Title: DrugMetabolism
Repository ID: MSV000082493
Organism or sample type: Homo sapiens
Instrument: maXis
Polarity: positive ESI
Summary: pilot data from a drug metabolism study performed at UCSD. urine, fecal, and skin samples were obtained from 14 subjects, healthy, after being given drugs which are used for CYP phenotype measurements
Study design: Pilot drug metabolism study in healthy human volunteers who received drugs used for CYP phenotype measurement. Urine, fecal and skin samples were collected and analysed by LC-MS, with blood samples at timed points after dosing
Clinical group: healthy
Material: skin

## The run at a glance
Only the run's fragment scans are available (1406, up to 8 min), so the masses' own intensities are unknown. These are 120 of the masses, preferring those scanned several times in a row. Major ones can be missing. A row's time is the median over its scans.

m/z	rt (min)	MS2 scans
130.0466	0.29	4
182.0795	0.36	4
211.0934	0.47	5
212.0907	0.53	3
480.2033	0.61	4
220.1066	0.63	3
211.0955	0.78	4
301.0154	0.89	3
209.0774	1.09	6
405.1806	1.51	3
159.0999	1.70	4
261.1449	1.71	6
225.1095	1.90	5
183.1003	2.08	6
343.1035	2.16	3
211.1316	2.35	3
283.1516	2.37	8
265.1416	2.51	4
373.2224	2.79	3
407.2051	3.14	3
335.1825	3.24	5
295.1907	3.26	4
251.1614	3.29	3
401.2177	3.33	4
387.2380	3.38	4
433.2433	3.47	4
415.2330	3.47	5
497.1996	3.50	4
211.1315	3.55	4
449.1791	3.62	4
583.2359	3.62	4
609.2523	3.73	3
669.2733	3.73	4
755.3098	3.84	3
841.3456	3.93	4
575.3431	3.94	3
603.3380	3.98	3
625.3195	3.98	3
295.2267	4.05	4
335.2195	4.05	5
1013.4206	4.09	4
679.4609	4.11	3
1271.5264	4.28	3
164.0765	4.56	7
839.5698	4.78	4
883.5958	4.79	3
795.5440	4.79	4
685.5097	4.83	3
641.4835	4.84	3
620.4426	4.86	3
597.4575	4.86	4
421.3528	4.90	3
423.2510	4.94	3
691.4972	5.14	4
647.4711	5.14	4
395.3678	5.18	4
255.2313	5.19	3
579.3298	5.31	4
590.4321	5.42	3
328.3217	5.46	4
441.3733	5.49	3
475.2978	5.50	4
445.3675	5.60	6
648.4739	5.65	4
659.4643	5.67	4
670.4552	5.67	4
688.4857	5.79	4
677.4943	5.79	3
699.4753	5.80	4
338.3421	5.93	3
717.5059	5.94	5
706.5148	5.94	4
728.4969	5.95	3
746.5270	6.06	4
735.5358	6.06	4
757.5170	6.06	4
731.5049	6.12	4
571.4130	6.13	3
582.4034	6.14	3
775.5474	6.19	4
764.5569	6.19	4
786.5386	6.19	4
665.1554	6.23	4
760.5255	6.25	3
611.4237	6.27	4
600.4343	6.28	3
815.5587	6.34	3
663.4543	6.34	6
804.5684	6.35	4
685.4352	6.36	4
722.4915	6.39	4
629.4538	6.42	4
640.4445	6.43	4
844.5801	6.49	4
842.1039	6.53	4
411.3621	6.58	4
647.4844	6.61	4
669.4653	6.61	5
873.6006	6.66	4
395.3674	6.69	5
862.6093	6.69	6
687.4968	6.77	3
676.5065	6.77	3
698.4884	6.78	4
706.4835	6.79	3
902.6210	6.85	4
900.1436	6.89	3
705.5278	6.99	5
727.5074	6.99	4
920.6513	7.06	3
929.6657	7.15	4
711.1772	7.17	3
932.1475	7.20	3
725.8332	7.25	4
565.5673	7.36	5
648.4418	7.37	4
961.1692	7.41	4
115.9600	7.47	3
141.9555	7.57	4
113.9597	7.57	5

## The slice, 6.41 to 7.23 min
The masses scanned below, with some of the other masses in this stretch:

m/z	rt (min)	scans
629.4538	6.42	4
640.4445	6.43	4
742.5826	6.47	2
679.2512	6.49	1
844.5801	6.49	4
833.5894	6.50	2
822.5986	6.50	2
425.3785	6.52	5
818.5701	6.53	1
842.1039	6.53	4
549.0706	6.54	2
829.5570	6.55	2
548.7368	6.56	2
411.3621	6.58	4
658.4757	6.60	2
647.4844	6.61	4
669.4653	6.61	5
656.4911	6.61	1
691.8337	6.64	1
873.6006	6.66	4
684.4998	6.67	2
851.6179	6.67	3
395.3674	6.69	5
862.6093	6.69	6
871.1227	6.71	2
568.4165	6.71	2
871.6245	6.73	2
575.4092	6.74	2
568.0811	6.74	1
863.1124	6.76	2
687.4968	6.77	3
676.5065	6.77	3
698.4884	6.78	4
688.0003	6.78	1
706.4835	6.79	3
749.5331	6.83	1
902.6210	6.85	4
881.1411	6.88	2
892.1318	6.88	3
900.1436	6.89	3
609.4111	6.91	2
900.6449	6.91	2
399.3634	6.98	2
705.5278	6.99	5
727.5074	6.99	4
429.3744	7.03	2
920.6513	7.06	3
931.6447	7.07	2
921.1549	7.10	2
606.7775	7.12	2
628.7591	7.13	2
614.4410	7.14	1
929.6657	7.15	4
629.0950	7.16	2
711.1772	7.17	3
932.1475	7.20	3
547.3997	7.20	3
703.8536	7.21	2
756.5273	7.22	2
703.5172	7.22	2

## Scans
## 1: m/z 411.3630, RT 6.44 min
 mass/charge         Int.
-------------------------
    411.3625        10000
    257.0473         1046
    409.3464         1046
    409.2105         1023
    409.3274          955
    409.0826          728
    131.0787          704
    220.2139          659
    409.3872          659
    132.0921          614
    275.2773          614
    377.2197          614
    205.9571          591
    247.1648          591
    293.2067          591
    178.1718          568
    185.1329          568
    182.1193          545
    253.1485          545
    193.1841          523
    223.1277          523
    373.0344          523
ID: Ion formula probably C29H47O+. This scan alone may not settle the call.

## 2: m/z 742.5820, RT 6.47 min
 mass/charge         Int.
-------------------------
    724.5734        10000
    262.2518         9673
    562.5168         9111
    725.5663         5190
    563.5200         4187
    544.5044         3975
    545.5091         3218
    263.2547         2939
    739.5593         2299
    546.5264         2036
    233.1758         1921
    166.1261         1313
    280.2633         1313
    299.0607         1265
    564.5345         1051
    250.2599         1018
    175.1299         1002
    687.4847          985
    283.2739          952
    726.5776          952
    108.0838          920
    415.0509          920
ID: C42H80NO9+; most likely C42H79NO9 as [M+H]+. No structure assigned.
Fragment ions:
- 262.2518 C18H32N+
- 280.2633 C18H34NO+
- 544.5044 C36H66NO2+ loss of C6H14O7
- 546.5264 C36H68NO2+ loss of C6H12O7
- 562.5168 C36H68NO3+ loss of C6H12O6
- 564.5345 C36H70NO3+ loss of C6H10O6
- 724.5734 C42H78NO8+ loss of H2O

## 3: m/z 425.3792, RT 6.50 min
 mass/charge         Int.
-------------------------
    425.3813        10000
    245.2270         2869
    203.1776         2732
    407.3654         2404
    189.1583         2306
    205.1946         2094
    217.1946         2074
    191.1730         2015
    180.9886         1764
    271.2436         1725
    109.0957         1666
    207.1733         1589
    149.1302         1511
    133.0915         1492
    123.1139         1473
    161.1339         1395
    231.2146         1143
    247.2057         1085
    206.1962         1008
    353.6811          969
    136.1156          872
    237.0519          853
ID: Candidate ion formulas, none certain: C30H49O+, score 0.85. Under C30H49O+: peaks explained: 407.3654 C30H47+, 271.2436 C20H31+, 247.2057 C17H27O+, 245.2270 C18H29+, 217.1946 C16H25+, 207.1733 C14H23O+, 205.1946 C15H25+, 203.1776 C15H23+, 149.1302 C11H17+. Losses from the precursor: H2O to 407.3654.

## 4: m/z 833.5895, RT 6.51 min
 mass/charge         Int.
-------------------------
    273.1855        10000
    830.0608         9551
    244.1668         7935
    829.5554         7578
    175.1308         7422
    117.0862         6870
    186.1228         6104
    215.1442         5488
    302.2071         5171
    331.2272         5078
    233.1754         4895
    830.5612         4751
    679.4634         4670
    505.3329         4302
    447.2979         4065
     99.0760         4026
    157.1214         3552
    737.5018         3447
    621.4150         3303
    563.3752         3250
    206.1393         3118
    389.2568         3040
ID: A weak lead: PC 40:7, C48H82NO8P, [M+H]+. What was isolated is the M+1 isotope of that ion.

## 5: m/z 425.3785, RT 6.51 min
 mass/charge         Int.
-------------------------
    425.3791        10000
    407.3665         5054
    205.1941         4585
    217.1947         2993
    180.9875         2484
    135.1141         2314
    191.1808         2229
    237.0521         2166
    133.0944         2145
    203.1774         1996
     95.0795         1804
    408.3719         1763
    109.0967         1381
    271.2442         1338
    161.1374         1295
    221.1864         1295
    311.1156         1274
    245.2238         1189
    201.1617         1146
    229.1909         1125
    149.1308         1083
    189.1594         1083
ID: The ion is C30H49O+.

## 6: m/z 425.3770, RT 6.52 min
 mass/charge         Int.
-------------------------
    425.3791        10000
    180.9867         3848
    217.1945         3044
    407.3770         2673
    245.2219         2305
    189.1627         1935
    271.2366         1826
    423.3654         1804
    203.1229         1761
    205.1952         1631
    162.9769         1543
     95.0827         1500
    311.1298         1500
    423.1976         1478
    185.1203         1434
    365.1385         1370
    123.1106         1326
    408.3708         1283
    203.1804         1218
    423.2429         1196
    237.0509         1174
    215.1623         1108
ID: Ion formula probably C30H49O+. Much of the strong signal is not assigned to this ion.

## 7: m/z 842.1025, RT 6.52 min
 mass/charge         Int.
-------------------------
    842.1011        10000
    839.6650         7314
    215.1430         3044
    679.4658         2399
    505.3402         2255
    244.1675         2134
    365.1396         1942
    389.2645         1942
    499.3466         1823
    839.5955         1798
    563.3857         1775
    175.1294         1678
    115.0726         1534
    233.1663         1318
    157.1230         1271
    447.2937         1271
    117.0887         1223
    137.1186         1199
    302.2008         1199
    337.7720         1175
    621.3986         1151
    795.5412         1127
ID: Small ions: 157.1230 C9H17O2+.

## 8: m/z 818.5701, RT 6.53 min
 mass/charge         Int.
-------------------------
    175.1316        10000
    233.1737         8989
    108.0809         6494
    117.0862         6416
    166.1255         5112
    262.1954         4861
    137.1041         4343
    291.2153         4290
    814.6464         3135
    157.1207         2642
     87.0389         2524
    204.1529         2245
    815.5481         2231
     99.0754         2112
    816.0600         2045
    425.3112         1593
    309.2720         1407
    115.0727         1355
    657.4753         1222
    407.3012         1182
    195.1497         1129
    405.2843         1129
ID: Small ions: 108.0809 C7H10N+.

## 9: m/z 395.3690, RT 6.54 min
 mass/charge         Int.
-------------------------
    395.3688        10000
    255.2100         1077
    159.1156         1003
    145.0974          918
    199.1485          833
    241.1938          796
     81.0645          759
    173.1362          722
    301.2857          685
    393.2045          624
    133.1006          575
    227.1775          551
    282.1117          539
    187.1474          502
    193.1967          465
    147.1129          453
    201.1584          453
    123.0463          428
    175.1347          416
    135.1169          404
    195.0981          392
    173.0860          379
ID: Ion formula probably C29H47+. This scan alone may not settle the call.

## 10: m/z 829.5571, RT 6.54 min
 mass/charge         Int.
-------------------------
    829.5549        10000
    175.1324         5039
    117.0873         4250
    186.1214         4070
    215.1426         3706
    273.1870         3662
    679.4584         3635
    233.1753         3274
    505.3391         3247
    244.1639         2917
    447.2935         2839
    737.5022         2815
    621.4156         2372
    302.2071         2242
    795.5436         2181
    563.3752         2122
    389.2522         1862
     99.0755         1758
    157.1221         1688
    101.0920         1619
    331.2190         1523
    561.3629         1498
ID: No annotation.

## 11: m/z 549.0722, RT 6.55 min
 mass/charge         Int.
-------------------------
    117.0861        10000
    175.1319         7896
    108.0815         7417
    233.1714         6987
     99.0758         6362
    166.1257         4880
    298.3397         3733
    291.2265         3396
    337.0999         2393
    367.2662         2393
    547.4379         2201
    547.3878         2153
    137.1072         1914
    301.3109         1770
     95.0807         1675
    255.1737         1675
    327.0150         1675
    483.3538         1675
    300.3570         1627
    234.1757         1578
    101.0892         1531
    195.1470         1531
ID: Small ions: 137.1072 C8H13N2+, 108.0815 C7H10N+.

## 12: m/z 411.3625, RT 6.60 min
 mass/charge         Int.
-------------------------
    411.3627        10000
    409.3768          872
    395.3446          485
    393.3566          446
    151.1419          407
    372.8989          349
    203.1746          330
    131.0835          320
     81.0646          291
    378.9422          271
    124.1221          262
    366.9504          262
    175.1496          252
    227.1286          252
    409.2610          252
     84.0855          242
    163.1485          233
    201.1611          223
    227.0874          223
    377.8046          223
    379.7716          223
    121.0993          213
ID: Ion formula probably C29H47O+. This scan alone may not settle the call.

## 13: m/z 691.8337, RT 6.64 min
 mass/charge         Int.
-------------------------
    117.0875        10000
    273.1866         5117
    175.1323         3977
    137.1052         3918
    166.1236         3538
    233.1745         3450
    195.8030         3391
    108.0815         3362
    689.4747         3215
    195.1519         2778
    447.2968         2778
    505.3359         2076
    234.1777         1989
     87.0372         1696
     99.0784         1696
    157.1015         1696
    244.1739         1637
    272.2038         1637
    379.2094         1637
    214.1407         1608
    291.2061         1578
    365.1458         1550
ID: Small ions: 166.1236 C10H16NO+, 108.0815 C7H10N+.

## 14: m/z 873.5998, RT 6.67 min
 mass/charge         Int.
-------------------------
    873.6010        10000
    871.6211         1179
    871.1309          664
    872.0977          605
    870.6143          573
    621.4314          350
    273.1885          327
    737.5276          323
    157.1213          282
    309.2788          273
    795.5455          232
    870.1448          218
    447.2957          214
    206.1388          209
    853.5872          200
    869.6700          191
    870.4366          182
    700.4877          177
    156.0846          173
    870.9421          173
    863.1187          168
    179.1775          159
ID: Losses from the precursor: HF to 853.5872, C6H6 to 795.5455.

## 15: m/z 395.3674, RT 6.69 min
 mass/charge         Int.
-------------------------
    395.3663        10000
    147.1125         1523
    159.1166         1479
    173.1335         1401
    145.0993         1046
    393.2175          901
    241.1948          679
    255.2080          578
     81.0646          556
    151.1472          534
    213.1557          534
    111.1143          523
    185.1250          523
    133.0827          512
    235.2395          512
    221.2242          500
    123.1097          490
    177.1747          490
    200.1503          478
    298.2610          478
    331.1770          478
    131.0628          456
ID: Ion formula probably C29H47+. This scan alone may not settle the call.

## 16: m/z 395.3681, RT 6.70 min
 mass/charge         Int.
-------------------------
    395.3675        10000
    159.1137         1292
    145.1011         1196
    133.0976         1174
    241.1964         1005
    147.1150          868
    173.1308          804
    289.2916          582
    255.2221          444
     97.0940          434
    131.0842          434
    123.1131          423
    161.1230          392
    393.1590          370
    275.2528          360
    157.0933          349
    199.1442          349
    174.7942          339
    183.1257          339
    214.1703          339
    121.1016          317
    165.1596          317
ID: Ion formula probably C29H47+. This scan alone may not settle the call.

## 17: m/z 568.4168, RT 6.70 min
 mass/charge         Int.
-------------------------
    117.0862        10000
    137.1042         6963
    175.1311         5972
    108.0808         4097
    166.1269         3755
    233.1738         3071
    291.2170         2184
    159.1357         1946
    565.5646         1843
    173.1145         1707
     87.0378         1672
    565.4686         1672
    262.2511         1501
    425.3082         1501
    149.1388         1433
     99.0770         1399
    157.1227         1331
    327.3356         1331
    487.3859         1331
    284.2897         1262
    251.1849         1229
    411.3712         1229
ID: Small ions: 149.1388 C5H17N4O+, 108.0808 C7H10N+.

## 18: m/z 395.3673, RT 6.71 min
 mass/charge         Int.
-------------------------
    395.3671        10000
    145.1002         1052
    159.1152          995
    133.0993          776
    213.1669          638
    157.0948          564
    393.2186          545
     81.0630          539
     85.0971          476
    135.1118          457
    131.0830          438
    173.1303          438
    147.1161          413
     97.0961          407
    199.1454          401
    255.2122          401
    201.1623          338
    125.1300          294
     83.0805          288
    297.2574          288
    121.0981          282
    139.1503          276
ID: Ion formula probably C29H47+.

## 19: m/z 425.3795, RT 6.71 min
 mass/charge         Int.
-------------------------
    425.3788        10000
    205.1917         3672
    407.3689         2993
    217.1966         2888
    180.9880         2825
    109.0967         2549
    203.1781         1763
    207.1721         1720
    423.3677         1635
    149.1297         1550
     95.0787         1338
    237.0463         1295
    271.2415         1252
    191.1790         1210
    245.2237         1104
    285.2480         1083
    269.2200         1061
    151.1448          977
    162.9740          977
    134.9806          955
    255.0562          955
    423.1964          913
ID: Ion formula probably C30H49O+.

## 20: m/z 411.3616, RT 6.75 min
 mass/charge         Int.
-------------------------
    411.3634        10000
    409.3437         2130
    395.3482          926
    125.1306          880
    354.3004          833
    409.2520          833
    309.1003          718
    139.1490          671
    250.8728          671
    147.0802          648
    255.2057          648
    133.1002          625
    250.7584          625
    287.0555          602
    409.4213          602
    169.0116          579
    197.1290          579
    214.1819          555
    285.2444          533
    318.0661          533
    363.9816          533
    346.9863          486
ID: Ion formula probably C29H47O+. This scan alone may not settle the call.

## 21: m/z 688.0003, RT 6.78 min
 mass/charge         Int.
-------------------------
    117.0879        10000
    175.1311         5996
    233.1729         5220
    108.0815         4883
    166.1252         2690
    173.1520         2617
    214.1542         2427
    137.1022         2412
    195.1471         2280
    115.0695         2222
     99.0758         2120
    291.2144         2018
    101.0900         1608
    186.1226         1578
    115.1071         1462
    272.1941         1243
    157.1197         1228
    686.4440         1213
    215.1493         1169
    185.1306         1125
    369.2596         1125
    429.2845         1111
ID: Small ions: 108.0815 C7H10N+.

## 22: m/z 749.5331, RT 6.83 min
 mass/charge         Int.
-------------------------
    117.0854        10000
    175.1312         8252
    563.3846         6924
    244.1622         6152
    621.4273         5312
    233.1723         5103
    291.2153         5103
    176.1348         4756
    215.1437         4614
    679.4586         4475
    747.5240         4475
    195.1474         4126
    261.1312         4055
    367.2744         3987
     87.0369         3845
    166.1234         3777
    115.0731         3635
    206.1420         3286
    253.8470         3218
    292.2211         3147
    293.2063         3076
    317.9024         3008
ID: Ion formula probably C42H78KO8+. This ion alone may not settle the call. Much of the strong signal is not assigned to this ion.

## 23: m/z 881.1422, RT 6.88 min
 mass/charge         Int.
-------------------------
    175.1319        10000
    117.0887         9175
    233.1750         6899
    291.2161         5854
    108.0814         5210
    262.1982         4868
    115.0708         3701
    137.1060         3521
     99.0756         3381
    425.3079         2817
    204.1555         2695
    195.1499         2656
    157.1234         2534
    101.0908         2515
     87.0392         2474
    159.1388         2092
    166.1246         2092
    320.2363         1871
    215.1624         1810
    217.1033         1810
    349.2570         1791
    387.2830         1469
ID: Small ions: 159.1388 C9H19O2+, 108.0814 C7H10N+.

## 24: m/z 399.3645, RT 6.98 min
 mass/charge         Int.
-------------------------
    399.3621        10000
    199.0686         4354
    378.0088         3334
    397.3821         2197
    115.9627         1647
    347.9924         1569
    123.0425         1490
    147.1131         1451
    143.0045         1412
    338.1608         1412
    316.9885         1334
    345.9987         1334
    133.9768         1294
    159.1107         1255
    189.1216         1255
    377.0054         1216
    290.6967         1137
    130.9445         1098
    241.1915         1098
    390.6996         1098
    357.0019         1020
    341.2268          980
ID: Ion formula probably C28H47O+. This scan alone may not settle the call.

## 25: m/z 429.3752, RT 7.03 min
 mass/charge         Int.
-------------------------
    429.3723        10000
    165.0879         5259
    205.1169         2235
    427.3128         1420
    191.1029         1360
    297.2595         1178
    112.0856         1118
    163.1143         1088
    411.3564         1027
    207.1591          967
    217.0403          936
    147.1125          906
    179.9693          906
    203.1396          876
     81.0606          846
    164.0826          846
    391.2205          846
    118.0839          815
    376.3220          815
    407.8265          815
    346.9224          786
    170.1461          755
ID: The ion is C29H49O2+. This scan alone may not settle the call.

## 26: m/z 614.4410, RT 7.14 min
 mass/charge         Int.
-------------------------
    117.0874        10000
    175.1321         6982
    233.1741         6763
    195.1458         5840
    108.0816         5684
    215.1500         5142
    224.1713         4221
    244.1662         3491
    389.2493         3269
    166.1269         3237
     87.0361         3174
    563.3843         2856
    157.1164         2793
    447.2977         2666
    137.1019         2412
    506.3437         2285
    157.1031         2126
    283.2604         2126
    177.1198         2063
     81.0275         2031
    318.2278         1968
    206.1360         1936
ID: Small ions: 108.0816 C7H10N+.

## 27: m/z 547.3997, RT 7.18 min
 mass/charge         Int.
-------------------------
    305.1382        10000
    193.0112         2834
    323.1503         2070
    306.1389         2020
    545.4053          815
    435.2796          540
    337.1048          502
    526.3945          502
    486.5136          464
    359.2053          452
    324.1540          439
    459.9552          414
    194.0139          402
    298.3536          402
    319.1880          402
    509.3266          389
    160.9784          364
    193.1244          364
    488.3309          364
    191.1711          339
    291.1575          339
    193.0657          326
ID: [M+H]+ of C33H54O6; a weak lead is Tris(2-ethylhexyl)trimellitate, CCCCC(CC)COC(=O)c1ccc(C(=O)OCC(CC)CCCC)c(C(=O)OCC(CC)CCCC)c1 or something close to it. This scan alone may not settle the call.
Possible structures for C33H54O6 [M+H]+ (probability):
- Tris(2-ethylhexyl)trimellitate, CCCCC(CC)COC(=O)c1ccc(C(=O)OCC(CC)CCCC)c(C(=O)OCC(CC)CCCC)c1 0.34
- trioctyl benzene-1,2,4-tricarboxylate, CCCCCCCCOC(=O)c1ccc(C(=O)OCCCCCCCC)c(C(=O)OCCCCCCCC)c1 0.15
- CCCCCC(C)COC(=O)c1ccc(C(=O)OCCC(C)CCCC)c(C(=O)OCCCCC(C)CC)c1 0.04
- tris(2-methylheptyl) benzene-1,2,4-tricarboxylate, CCCCCC(C)COC(=O)c1ccc(C(=O)OCC(C)CCCCC)c(C(=O)OCC(C)CCCCC)c1 0.04
- other 0.43
Fragment ions:
- 193.0112 C9H5O5+
- 305.1382 C17H21O5+
- 319.1880 C19H27O4+
- 323.1503 C17H23O6+

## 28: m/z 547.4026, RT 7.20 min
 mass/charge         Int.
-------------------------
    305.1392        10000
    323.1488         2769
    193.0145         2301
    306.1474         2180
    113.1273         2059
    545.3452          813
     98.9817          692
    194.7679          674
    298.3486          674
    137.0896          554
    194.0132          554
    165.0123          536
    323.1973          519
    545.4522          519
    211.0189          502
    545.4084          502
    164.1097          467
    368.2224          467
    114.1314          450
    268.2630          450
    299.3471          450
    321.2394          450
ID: C33H55O6+; most likely C33H54O6 as [M+H]+. No structure assigned. Likely class: Benzene and substituted derivatives.
Fragment ions:
- 305.1392 C17H21O5+
- 321.2394 C20H33O3+
- 323.1488 C17H23O6+

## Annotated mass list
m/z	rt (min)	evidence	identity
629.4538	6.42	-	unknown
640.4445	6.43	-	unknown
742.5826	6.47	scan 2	probably C42H79NO9 [M+H]+
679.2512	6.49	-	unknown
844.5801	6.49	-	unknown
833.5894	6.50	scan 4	perhaps an isotope peak of C48H83NO8P+
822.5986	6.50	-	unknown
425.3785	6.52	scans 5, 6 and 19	probably C30H49O+
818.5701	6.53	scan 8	unknown
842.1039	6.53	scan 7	unknown
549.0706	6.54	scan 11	unknown
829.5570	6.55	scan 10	unknown
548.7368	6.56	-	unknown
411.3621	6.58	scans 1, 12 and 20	tentatively C29H47O+
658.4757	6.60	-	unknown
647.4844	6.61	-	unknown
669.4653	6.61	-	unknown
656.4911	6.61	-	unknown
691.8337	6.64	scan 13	unknown
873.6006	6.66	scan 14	unknown
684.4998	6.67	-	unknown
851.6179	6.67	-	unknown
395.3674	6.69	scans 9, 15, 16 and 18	tentatively C29H47+
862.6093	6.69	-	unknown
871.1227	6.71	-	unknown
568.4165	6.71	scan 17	unknown
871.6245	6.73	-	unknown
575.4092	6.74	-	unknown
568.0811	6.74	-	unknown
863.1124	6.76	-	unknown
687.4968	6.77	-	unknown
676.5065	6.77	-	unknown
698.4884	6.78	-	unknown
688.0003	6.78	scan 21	unknown
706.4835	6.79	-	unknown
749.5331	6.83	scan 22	tentatively C42H78KO8+ (the spectrum may be mixed)
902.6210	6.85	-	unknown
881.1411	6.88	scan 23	unknown
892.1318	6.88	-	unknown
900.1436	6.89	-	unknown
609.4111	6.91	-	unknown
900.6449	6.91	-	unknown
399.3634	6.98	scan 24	tentatively C28H47O+
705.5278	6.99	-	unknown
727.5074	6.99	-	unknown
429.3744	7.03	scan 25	probably C29H49O2+
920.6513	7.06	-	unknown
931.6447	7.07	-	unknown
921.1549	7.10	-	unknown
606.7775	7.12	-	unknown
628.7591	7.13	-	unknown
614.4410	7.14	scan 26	unknown
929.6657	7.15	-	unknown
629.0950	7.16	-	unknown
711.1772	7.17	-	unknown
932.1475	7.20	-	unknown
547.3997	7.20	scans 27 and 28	tentatively Tris(2-ethylhexyl)trimellitate or an isomer, C33H54O6 [M+H]+, usually a lab contaminant
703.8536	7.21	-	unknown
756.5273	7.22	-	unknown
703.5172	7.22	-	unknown